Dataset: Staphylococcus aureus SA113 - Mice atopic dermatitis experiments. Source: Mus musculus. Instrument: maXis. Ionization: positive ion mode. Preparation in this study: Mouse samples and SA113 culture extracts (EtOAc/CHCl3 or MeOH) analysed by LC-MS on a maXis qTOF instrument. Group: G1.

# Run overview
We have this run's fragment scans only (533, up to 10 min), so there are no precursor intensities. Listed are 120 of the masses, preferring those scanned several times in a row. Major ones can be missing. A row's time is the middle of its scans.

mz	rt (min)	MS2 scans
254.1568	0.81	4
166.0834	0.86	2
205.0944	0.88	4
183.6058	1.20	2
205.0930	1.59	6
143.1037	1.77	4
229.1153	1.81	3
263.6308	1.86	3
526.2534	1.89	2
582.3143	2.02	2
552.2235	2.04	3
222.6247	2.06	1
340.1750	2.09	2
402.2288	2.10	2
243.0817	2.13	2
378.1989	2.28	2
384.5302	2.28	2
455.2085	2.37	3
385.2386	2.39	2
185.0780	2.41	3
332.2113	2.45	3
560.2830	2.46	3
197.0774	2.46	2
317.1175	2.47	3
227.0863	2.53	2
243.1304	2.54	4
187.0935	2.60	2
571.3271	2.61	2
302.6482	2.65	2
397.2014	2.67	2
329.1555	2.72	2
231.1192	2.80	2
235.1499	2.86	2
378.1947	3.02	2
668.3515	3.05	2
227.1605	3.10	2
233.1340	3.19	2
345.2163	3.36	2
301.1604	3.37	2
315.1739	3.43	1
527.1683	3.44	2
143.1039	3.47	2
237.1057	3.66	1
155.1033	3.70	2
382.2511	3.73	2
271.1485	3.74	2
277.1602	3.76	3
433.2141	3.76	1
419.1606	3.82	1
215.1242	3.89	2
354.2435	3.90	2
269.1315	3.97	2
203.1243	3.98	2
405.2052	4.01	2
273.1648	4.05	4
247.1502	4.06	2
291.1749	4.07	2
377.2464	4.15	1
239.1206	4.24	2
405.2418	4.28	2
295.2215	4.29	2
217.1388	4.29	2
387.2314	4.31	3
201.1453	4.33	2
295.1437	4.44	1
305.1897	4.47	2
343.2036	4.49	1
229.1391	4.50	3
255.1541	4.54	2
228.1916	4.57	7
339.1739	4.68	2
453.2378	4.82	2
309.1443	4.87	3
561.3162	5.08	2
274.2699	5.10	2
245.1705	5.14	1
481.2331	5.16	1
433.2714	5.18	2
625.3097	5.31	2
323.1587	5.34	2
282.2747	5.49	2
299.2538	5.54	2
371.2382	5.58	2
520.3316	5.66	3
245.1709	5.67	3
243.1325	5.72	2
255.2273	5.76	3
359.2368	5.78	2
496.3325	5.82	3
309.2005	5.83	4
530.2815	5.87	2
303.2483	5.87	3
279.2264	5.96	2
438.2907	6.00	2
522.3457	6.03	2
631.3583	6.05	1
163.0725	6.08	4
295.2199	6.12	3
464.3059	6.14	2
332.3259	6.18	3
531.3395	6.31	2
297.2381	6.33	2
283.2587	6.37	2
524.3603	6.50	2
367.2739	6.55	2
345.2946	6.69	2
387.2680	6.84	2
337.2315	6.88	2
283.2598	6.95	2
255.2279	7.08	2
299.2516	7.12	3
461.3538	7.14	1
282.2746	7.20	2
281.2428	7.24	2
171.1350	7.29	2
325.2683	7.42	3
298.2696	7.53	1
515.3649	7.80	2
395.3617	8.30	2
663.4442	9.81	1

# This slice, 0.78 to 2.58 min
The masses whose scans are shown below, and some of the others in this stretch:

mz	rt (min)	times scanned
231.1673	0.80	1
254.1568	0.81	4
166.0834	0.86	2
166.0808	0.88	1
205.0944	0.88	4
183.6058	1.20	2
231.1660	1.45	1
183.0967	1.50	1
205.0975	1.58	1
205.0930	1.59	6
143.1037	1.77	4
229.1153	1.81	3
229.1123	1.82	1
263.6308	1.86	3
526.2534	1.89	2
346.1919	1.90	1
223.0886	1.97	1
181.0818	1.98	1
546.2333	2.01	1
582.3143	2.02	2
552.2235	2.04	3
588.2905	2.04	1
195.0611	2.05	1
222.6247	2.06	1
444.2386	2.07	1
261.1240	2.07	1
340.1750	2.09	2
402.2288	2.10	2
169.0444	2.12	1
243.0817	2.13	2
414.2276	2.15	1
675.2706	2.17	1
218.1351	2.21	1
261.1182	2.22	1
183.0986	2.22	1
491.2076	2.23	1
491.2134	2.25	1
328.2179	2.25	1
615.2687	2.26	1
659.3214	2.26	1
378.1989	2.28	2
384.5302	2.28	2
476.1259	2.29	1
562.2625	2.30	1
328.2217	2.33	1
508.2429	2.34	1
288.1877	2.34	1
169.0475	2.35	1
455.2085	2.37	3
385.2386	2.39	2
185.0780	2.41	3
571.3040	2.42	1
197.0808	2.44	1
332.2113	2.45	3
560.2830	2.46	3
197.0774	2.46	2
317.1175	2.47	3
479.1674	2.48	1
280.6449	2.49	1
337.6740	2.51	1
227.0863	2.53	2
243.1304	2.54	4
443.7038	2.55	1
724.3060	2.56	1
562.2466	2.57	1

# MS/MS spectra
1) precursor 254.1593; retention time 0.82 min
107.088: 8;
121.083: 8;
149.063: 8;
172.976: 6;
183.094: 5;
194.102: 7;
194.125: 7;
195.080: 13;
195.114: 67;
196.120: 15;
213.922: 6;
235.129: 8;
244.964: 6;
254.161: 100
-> Tentatively Verpacamide A, NC(N)=NCCCC1NC(=O)C2CCCN2C1=O or a related isomer (C11H19N5O2, [M+H]+). This scan alone may not settle the call. Estimated probability 0.55.
Peak formulas, by exact mass: 254.161 precursor; 195.114 C10H15N2O2+ (loss of CH5N3); 194.102 C8H12N5O+ (loss of C3H8O)

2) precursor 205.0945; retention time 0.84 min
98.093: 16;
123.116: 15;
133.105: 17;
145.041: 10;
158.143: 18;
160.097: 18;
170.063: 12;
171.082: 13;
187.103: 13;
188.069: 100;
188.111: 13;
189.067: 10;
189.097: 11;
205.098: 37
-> The ion is C11H13N2O2+. This scan alone may not settle the call.

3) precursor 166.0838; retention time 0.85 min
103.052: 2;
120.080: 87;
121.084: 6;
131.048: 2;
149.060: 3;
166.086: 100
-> The ion is C9H12NO2+. Estimated probability 0.92.
Peak formulas, by exact mass: 166.086 precursor; 120.080 C8H10N+ (loss of CH2O2)

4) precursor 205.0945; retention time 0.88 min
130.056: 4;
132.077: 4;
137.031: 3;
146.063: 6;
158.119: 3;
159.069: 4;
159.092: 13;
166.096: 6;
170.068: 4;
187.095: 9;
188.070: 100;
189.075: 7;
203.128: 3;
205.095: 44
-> [M+H]+ of C11H12N2O2, probably Tryptophan, NC(Cc1c[nH]c2ccccc12)C(=O)O. This scan alone may not settle the call. Estimated probability 0.90.
Peak formulas, by exact mass: 188.070 C11H10NO2+ (loss of NH3); 159.092 C10H11N2+ tryptophan immonium
Chance of each structure for C11H12N2O2 [M+H]+: Tryptophan, NC(Cc1c[nH]c2ccccc12)C(=O)O, p=90%; other, p=10%

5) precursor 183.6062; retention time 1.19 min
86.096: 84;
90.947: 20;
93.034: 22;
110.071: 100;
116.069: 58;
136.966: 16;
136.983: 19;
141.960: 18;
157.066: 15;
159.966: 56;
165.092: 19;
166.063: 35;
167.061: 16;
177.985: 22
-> No confident match or formula.

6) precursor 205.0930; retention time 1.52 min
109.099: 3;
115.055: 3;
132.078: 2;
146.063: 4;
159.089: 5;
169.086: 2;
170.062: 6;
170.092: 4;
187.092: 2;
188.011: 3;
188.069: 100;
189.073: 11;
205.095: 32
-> Neutral losses: NH3 to 188.069. Tentative formulas, best first: C9H12F3N2+, score 0.33.

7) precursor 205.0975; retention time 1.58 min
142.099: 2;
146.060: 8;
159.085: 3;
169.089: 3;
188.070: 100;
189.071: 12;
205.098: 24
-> [M+H]+ of C11H12N2O2, probably Tryptophan, NC(Cc1c[nH]c2ccccc12)C(=O)O. This scan alone may not settle the call. Estimated probability 0.72.
Peak formulas, by exact mass: 205.098 precursor; 188.070 C11H10NO2+ (loss of NH3); 146.060 C9H8NO+ (loss of C2H5NO)
Chance of each structure for C11H12N2O2 [M+H]+: Tryptophan, NC(Cc1c[nH]c2ccccc12)C(=O)O, p=72%; other, p=28%

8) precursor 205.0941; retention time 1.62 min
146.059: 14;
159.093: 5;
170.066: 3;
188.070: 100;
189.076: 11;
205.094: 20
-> Tentatively Tryptophan, NC(Cc1c[nH]c2ccccc12)C(=O)O (C11H12N2O2, [M+H]+). Estimated probability 0.67. Likely class: Indoles and derivatives.
Peak formulas, by exact mass: 188.070 C11H10NO2+ (loss of NH3); 159.093 C10H11N2+ (loss of CH2O2); 146.059 C9H8NO+ (loss of C2H5NO)
Chance of each structure for C11H12N2O2 [M+H]+: Tryptophan, NC(Cc1c[nH]c2ccccc12)C(=O)O, p=67%; other, p=33%

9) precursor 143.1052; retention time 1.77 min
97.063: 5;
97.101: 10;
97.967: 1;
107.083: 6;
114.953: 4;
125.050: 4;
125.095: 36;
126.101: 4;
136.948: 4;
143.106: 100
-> The ion is C8H15O2+. This scan alone may not settle the call.

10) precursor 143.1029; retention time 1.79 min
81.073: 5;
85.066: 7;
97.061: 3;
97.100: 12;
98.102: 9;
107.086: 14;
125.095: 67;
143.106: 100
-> Unknown.

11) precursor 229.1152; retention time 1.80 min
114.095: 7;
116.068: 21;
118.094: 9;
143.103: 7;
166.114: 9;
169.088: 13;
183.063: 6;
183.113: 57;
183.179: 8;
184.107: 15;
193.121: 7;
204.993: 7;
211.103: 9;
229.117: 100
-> The ion is C10H17N2O4+. This scan alone may not settle the call.

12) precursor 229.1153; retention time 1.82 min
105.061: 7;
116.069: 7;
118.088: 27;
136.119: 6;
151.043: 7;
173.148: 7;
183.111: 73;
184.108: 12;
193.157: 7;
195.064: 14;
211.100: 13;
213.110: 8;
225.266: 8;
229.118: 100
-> Likely formula C10H16N2O4 ([M+H]+, ion C10H17N2O4+). This scan alone may not settle the call. Estimated probability 0.82.
Peak formulas, by exact mass: 229.118 precursor; 183.111 C9H15N2O2+ (loss of CH2O2); 118.088 C5H12NO2+
Chance of each structure for C10H16N2O4 [M+H]+: Pyroglutamylvaline, CC(C)C(NC(=O)C1CCC(=O)N1)C(=O)O, p=24%; other, p=76%

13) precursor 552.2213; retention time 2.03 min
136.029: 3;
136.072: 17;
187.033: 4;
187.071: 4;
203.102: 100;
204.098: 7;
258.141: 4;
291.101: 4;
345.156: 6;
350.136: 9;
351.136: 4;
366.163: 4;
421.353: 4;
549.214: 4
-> Likely formula C24H33N5O10 ([M+H]+, ion C24H34N5O10+). This scan alone may not settle the call. Estimated probability 0.92.
Peak formulas, by exact mass: 366.163 C12H24N5O8+; 258.141 C6H20N5O6+; 204.098 C7H14N3O4+; 203.102 C8H15N2O4+; 187.071 C7H11N2O4+; 136.072 C3H10N3O3+
Chance of each structure for C24H33N5O10 [M+H]+: CC(NC(=O)C(N)CC(=O)O)C(=O)NC(Cc1ccc(O)cc1)C(=O)N1CCCC1C(=O)NC(CO)C(=O)O, p=49%; other, p=51%

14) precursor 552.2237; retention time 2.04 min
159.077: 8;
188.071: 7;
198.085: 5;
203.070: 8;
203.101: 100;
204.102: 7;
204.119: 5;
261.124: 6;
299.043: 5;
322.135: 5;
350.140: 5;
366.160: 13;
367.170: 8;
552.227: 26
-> Likely formula C24H33N5O10 ([M+H]+, ion C24H34N5O10+). Estimated probability 0.93. Likely class: Polypeptides. This scan alone may not settle the call.
Peak formulas, by exact mass: 552.227 precursor; 367.170 C14H27N2O9+; 350.140 C21H20NO4+; 322.135 C10H20N5O7+; 261.124 C14H17N2O3+; 203.070 C12H11O3+; 188.071 C11H10NO2+; 159.077 C6H11N2O3+
Chance of each structure for C24H33N5O10 [M+H]+: CC(NC(=O)C(N)CC(=O)O)C(=O)NC(Cc1ccc(O)cc1)C(=O)N1CCCC1C(=O)NC(CO)C(=O)O, p=49%; other, p=51%

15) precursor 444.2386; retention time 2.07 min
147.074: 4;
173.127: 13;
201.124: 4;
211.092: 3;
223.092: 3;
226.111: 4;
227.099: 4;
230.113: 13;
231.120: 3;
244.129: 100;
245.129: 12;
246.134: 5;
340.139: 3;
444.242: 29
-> Best ion formula, uncertain: C19H34N5O7+. This scan alone may not settle the call. Estimated probability 0.72.
Peak formulas, by exact mass: 444.242 precursor; 244.129 C10H18N3O4+; 230.113 C9H16N3O4+; 227.099 C5H15N4O6+
Chance of each structure for C19H33N5O7 [M+H]+: CCC(C)C(NC(=O)C(N)CO)C(=O)N1CCCC1C(=O)NC(CCC(N)=O)C(=O)O (in silico), p=8%; CC(C)CC(NC(=O)C(N)CO)C(=O)N1CCCC1C(=O)NC(CCC(N)=O)C(=O)O (in silico), p=4%; other, p=88%

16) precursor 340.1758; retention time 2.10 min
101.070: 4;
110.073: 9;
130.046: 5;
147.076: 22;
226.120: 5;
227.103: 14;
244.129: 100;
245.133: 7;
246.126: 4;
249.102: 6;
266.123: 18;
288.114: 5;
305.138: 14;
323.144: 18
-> Best ion formula, uncertain: C18H22N5O2+. This scan alone may not settle the call. Some main peaks are unassigned, so the spectrum may be mixed.

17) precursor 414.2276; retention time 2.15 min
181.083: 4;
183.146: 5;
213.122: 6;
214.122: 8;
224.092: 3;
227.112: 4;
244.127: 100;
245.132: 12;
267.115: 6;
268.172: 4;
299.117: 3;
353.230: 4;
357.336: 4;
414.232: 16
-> Likely formula C18H31N5O6 ([M+H]+, ion C18H32N5O6+). This scan alone may not settle the call. Estimated probability 0.80.
Peak formulas, by exact mass: 414.232 precursor; 267.115 C16H15N2O2+; 213.122 C5H17N4O5+
Chance of each structure for C18H31N5O6 [M+H]+: CC(N)C(=O)NC(C(=O)N1CCCC1C(=O)NC(CCC(N)=O)C(=O)O)C(C)C (in silico), p=4%; CCC(C)C(NC(=O)CN)C(=O)N1CCCC1C(=O)NC(CCC(N)=O)C(=O)O (in silico), p=4%; CC(C)CC(NC(=O)CN)C(=O)N1CCCC1C(=O)NC(CCC(N)=O)C(=O)O (in silico), p=3%; other, p=89%

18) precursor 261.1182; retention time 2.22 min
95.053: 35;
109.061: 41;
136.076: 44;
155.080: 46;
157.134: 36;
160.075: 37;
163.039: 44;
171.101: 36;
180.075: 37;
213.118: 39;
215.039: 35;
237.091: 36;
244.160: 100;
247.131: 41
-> Neutral losses: CH4S to 213.118.

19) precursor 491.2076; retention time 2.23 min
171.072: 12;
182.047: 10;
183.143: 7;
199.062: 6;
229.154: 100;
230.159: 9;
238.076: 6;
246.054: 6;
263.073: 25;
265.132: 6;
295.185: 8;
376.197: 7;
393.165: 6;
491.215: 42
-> Not annotated.

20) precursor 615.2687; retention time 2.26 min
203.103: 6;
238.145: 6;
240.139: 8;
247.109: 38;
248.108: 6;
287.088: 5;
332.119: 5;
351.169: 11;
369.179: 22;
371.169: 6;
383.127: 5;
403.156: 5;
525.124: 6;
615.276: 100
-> Best ion formula, uncertain: C33H36FN6O5+. Estimated probability 0.58.

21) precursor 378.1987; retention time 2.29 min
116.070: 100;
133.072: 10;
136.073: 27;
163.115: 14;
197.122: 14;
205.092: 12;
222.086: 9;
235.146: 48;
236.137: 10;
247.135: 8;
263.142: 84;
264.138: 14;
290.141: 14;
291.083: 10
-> Small ions: 116.070 C5H10NO2+.

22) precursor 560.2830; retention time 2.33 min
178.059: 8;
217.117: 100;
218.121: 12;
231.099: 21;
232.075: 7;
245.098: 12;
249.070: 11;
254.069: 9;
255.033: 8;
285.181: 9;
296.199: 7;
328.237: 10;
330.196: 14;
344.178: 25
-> Likely formula C24H41N5O10 ([M+H]+, ion C24H42N5O10+). This scan alone may not settle the call. Estimated probability 0.78.
Peak formulas, by exact mass: 344.178 C10H26N5O8+; 285.181 C14H25N2O4+; 232.075 C16H10NO+; 231.099 C9H15N2O5+
Chance of each structure for C24H41N5O10 [M+H]+: CCC(C)C(NC(=O)C(CCC(=O)O)NC(=O)C(N)C(C)O)C(=O)N1CCCC1C(=O)NC(C(=O)O)C(C)O (in silico), p=9%; CC(C)CC(NC(=O)C(CCC(=O)O)NC(=O)C(N)C(C)O)C(=O)N1CCCC1C(=O)NC(C(=O)O)C(C)O (in silico), p=5%; other, p=86%

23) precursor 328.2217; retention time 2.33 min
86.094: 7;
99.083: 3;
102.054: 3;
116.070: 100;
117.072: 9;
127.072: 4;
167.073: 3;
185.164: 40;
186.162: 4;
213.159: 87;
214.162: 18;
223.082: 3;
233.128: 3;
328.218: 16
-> Likely formula C16H29N3O4 ([M+H]+, ion C16H30N3O4+). Estimated probability 0.95. Likely class: Carboxylic acids and derivatives.
Peak formulas, by exact mass: 213.159 C11H21N2O2+; 185.164 C10H21N2O+; 116.070 C5H10NO2+
Chance of each structure for C16H29N3O4 [M+H]+: Val-Leu-Pro, CC(C)CC(NC(=O)C(N)C(C)C)C(=O)N1CCCC1C(=O)O, p=29%; Val-Ile-Pro, CCC(C)C(NC(=O)C(N)C(C)C)C(=O)N1CCCC1C(=O)O, p=14%; Ile-Val-Pro, CCC(C)C(N)C(=O)NC(C(=O)N1CCCC1C(=O)O)C(C)C, p=6%; Leu-Val-Pro, CC(C)CC(N)C(=O)NC(C(=O)N1CCCC1C(=O)O)C(C)C, p=5%; other, p=46%

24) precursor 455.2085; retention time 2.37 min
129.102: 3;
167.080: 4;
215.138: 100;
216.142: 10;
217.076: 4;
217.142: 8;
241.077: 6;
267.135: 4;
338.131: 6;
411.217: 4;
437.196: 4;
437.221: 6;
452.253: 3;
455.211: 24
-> Likely formula C20H30N4O8 ([M+H]+, ion C20H31N4O8+). This scan alone may not settle the call. Estimated probability 0.85.
Peak formulas, by exact mass: 455.211 precursor; 267.135 C13H19N2O4+; 217.076 C15H9N2+; 215.138 C10H19N2O3+
Chance of each structure for C20H30N4O8 [M+H]+: CC(C)C(NC(=O)C1CCCN1C(=O)C(CCC(=O)O)NC(=O)C1CCC(=O)N1)C(=O)O (in silico), p=18%; other, p=82%

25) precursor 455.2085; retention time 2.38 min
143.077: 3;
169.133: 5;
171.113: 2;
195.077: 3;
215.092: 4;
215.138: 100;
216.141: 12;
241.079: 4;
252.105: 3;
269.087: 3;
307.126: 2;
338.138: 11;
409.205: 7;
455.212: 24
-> Likely formula C20H30N4O8 ([M+H]+, ion C20H31N4O8+). This scan alone may not settle the call. Estimated probability 0.89.
Peak formulas, by exact mass: 455.212 precursor; 409.205 C19H29N4O6+ (loss of CH2O2); 215.138 C10H19N2O3+; 169.133 C9H17N2O+
Chance of each structure for C20H30N4O8 [M+H]+: CC(C)C(NC(=O)C1CCCN1C(=O)C(CCC(=O)O)NC(=O)C1CCC(=O)N1)C(=O)O (in silico), p=18%; other, p=82%

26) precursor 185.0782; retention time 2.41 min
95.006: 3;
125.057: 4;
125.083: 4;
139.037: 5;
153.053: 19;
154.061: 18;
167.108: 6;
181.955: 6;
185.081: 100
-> The ion is C9H13O4+.

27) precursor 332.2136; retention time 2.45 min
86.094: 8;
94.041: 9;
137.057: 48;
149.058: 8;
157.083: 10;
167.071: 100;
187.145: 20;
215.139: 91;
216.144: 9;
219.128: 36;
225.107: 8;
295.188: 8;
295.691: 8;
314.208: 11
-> Neutral losses: H2O to 314.208. Tentative formulas, best first: C15H30N3O5+, score 0.25.

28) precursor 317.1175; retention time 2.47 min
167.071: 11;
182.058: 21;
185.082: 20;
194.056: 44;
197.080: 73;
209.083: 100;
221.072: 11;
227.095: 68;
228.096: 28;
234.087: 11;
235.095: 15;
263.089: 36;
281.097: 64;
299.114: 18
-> Best ion formula, uncertain: C14H21O8+. Possibly formed in the source. Estimated probability 0.57.
Peak formulas, by exact mass: 299.114 C14H19O7+ (loss of H2O); 263.089 C14H15O5+ (loss of 3 H2O); 235.095 C13H15O4+; 209.083 C11H13O4+; 197.080 C10H13O4+; 185.082 C9H13O4+; 167.071 C9H11O3+

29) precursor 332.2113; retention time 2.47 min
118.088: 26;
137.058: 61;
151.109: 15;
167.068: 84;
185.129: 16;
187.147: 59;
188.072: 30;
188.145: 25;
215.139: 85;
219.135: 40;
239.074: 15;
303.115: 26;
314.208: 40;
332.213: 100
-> Small ions: 118.088 C5H12NO2+.

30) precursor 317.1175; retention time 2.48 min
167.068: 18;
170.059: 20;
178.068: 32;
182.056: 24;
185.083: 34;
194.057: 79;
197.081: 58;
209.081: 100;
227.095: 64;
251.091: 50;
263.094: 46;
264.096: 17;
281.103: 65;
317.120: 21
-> Best ion formula, uncertain: C14H21O8+. Possibly formed in the source. Estimated probability 0.57.
Peak formulas, by exact mass: 281.103 C14H17O6+ (loss of 2 H2O); 263.094 C14H15O5+ (loss of 3 H2O); 251.091 C13H15O5+; 209.081 C11H13O4+; 197.081 C10H13O4+; 185.083 C9H13O4+

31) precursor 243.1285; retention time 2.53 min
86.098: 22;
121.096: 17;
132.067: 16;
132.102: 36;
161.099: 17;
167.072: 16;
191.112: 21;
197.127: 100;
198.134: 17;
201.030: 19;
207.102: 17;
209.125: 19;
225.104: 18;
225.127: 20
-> Neutral losses: CH2O2 to 197.127. Small ions: 86.098 C5H12N+. Commonly read as 86.098 (leucine or isoleucine immonium), though other structures fit.

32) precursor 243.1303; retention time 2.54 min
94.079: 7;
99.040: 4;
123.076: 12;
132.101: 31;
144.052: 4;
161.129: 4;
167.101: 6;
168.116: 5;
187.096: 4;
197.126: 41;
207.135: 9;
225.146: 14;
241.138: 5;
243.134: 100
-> Neutral losses: CH2O2 to 197.126.

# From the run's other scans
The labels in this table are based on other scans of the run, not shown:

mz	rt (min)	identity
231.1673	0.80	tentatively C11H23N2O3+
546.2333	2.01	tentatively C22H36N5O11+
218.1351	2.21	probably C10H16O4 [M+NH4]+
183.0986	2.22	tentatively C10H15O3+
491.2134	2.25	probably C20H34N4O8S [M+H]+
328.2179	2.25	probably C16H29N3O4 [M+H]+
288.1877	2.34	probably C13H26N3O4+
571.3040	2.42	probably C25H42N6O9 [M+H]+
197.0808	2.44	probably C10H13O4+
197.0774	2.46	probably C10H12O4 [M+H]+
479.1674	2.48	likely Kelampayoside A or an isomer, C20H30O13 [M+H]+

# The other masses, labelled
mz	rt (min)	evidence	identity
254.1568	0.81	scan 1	tentatively Verpacamide A or an isomer, C11H19N5O2 [M+H]+
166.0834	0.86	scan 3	C9H12NO2+
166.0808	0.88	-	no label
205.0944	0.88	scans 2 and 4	likely Tryptophan, C11H12N2O2 [M+H]+
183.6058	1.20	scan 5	no label
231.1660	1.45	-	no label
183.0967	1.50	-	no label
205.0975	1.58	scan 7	likely Tryptophan, C11H12N2O2 [M+H]+
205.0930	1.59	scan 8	tentatively Tryptophan, C11H12N2O2 [M+H]+
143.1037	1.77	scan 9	probably C8H15O2+
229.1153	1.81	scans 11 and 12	probably C10H16N2O4 [M+H]+
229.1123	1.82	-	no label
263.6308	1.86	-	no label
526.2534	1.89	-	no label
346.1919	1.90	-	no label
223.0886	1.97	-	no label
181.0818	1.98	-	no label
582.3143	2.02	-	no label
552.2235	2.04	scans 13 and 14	probably C24H33N5O10 [M+H]+
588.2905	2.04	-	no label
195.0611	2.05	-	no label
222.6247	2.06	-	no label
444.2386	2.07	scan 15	tentatively C19H34N5O7+
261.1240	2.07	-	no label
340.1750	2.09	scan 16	tentatively C18H22N5O2+ (the spectrum may be mixed)
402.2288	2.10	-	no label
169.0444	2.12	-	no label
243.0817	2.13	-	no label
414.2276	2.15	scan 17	probably C18H31N5O6 [M+H]+
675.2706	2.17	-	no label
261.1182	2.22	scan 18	no label
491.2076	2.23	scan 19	no label
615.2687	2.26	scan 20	tentatively C33H36FN6O5+
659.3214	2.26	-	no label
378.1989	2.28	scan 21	no label
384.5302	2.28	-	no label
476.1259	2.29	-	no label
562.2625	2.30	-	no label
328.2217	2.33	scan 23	probably C16H29N3O4 [M+H]+
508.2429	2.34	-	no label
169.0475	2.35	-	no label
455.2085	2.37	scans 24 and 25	probably C20H30N4O8 [M+H]+
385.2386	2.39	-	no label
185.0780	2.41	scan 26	probably C9H13O4+
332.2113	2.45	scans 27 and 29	no label
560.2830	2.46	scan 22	probably C24H41N5O10 [M+H]+
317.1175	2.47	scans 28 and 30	tentatively C14H21O8+
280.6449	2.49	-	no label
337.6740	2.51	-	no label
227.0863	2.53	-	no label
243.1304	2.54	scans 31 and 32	no label
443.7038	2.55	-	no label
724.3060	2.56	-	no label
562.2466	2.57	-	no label